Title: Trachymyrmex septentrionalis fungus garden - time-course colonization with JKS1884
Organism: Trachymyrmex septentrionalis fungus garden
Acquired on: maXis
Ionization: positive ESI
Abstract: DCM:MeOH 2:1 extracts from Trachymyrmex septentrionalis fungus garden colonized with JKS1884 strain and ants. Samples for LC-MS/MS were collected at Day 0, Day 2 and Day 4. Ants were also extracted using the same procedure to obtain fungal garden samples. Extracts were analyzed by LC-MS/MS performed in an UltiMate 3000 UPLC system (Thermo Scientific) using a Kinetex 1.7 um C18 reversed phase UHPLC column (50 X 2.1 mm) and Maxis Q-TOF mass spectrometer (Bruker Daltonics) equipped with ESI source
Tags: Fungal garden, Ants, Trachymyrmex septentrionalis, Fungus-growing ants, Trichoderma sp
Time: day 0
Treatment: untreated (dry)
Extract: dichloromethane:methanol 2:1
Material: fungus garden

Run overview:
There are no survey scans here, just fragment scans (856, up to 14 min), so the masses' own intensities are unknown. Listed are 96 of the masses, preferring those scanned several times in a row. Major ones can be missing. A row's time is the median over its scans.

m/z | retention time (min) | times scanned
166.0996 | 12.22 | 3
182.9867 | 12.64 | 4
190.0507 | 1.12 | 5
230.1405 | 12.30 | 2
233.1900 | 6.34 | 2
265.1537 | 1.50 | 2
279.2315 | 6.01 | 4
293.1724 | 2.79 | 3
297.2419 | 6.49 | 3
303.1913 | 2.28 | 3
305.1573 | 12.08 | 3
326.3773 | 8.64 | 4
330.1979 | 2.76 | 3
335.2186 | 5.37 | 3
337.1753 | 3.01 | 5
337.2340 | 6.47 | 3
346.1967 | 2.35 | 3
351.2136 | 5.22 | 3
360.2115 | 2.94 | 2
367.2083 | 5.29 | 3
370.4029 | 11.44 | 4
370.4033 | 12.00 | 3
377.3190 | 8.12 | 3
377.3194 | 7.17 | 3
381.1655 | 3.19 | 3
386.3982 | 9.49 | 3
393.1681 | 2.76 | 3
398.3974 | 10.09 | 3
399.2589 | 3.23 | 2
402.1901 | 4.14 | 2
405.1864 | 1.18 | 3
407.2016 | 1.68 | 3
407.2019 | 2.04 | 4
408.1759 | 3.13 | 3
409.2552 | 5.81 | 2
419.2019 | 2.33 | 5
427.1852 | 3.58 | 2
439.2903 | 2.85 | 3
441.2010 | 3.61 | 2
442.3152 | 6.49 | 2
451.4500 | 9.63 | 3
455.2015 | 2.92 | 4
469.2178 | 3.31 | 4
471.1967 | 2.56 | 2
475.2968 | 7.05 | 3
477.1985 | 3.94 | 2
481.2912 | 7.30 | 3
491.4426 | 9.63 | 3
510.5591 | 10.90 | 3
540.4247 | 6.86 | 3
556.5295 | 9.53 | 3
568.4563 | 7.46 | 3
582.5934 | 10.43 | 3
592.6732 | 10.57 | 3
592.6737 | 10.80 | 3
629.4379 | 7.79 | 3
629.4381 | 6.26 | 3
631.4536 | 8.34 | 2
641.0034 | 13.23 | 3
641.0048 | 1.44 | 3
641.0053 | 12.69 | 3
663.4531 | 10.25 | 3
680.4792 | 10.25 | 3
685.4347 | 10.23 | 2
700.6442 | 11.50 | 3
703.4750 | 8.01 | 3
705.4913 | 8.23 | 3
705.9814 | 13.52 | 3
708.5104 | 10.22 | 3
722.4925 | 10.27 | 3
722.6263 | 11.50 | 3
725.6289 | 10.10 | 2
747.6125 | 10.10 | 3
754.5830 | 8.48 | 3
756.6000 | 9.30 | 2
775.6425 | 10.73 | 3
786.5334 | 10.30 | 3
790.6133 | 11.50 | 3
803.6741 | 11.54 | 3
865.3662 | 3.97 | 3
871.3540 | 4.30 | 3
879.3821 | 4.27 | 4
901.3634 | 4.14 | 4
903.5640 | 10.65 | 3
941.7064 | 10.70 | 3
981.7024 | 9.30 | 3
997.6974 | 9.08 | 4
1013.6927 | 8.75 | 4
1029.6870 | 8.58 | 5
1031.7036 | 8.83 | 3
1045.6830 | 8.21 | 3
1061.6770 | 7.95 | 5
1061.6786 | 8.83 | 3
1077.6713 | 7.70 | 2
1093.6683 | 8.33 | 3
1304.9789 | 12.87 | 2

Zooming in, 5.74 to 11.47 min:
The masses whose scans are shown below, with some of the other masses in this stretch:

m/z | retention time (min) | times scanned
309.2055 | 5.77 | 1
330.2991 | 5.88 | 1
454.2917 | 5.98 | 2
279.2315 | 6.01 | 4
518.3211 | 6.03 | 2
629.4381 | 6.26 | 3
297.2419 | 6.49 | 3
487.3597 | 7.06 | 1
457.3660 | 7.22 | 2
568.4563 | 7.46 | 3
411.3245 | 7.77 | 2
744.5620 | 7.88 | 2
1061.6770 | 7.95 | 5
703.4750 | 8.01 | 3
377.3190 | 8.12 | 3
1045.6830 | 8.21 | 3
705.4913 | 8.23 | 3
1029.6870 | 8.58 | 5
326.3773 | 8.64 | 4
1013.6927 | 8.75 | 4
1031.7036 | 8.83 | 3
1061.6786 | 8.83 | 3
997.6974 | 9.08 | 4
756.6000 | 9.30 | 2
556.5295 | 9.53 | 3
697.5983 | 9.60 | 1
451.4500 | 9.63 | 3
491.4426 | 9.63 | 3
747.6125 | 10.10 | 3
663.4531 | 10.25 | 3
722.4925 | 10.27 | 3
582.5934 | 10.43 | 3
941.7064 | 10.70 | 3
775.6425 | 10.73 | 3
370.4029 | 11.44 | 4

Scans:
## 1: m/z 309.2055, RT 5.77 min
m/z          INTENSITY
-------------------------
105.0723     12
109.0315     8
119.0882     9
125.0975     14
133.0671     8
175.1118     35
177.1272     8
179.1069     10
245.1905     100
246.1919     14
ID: The ion is C18H29O4+.
Annotated peaks:
m/z 125.0975 C8H13O+
m/z 175.1118 C12H15O+
m/z 177.1272 C12H17O+
m/z 179.1069 C11H15O2+
m/z 245.1905 C17H25O+

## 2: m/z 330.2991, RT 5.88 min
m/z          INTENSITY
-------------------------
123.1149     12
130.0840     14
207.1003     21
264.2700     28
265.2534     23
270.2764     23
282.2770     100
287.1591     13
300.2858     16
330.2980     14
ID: Ion formula probably C19H40NO3+.

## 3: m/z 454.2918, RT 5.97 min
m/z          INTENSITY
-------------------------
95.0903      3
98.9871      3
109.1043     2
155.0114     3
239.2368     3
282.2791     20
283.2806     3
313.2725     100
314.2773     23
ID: Fragments are those of a lysophosphatidylethanolamine. Mass fits LPE 16:0, C21H44NO7P, as [M+H]+. The spectrum gives chain length, not branching or attachment site.
Annotated peaks:
m/z 282.2791 C18H36NO+

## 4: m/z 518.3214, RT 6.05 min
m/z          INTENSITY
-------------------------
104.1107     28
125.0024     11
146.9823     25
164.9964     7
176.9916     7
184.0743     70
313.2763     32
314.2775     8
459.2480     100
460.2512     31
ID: [M+Na]+ of LPC 16:0, C24H50NO7P.
Annotated peaks:
m/z 146.9823 C2H5NaO4P+
m/z 313.2763 C19H37O3+
m/z 459.2480 C21H41NaO7P+

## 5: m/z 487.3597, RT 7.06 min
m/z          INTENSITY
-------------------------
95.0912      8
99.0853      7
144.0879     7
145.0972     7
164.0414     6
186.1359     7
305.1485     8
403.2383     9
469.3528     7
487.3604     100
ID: Ion formula probably C25H52NaO7+. This ion alone may not settle the call.

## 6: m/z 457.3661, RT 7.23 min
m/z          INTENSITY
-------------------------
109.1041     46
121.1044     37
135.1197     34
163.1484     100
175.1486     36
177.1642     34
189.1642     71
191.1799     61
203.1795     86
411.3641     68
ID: C30H49O3+; most likely C30H48O3 as [M+H]+. No structure assigned. Likely class: Prenol lipids.
Annotated peaks:
m/z 163.1484 C12H19+
m/z 175.1486 C13H19+
m/z 177.1642 C13H21+
m/z 189.1642 C14H21+
m/z 191.1799 C14H23+
m/z 203.1795 C15H23+
m/z 411.3641 C29H47O+

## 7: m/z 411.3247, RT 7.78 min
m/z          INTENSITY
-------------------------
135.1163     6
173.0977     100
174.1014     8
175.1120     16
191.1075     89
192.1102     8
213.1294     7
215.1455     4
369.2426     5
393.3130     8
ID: The ion is C28H43O2+. Likely class: Steroids and steroid derivatives.
Annotated peaks:
m/z 173.0977 C12H13O+
m/z 175.1120 C12H15O+
m/z 191.1075 C12H15O2+
m/z 213.1294 C15H17O+
m/z 215.1455 C15H19O+

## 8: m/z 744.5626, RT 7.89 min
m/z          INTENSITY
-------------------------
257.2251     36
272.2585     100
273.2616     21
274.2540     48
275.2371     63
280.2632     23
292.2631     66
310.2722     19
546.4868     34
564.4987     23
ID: [M+H]+ of HexCer 35:2;O4, C41H77NO10.
Annotated peaks:
m/z 272.2585 C16H34NO2+
m/z 274.2540 C19H32N+
m/z 275.2371 C19H31O+
m/z 280.2632 C18H34NO+
m/z 292.2631 C19H34NO+
m/z 564.4987 C35H66NO4+

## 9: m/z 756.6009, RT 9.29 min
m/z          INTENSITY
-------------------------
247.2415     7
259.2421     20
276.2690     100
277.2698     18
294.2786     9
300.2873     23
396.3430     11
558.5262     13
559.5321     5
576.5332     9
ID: C43H82NO9+; most likely C43H81NO9 as [M+H]+. No structure assigned. Likely class: Sphingolipids.
Annotated peaks:
m/z 259.2421 C19H31+
m/z 276.2690 C19H34N+
m/z 396.3430 C28H44O+•
m/z 558.5262 C37H68NO2+

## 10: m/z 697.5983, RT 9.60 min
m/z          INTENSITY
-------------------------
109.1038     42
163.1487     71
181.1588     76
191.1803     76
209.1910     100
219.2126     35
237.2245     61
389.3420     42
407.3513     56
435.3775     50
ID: Fragments with one fitting formula: 163.1487 C12H19+. No formula scored well. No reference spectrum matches.

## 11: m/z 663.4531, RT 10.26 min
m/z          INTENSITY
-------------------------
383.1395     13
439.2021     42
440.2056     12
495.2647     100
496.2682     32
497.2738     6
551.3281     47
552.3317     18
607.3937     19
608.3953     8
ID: [M+H]+, C42H63O4P, CC(C)(C)c1ccc(OP(=O)(Oc2ccc(C(C)(C)C)cc2C(C)(C)C)Oc2ccc(C(C)(C)C)cc2C(C)(C)C)c(C(C)(C)C)c1, Tris(2,4-di-tert-butylphenyl)phosphate [level 2]. (Organic phosphoric acids and derivatives).
Annotated peaks:
m/z 551.3281 C34H48O4P+
m/z 607.3937 C38H56O4P+

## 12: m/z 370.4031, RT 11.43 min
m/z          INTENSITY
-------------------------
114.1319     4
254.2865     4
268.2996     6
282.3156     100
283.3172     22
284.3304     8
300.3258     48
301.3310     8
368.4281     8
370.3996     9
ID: The ion is C24H52NO+. Likely class: Organonitrogen compounds.
Annotated peaks:
m/z 268.2996 C18H38N+
m/z 282.3156 C19H40N+
m/z 300.3258 C19H42NO+

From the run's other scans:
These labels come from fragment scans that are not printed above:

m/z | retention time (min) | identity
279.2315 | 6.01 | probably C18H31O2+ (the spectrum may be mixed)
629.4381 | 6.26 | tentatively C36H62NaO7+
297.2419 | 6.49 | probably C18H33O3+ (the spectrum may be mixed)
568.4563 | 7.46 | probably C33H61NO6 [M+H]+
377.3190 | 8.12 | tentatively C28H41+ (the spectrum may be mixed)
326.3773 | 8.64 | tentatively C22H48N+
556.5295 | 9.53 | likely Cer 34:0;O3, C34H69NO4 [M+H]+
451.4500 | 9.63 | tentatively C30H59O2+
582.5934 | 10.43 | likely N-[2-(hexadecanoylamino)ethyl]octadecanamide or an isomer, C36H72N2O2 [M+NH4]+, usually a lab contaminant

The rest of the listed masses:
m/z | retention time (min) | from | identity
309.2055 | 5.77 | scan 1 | C18H29O4+
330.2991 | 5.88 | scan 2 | tentatively C19H40NO3+
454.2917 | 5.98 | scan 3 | LPE 16:0, C21H44NO7P [M+H]+
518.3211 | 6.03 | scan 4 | LPC 16:0, C24H50NO7P [M+Na]+
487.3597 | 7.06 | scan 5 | tentatively C25H52NaO7+
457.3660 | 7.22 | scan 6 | probably C30H48O3 [M+H]+
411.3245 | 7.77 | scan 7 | C28H43O2+
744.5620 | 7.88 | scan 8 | HexCer 35:2;O4, C41H77NO10 [M+H]+
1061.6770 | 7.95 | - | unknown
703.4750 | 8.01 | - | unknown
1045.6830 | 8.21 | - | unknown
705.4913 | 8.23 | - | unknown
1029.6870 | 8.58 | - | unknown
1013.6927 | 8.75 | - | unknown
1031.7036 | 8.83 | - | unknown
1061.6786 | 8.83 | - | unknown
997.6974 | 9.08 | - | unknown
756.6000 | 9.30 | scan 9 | probably C43H81NO9 [M+H]+
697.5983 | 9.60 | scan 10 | unknown
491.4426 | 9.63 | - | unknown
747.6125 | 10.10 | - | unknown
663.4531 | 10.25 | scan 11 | putatively Tris(2,4-di-tert-butylphenyl)phosphate, C42H63O4P [M+H]+, usually a lab contaminant
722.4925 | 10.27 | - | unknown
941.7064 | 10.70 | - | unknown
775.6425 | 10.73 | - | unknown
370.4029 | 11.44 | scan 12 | C24H52NO+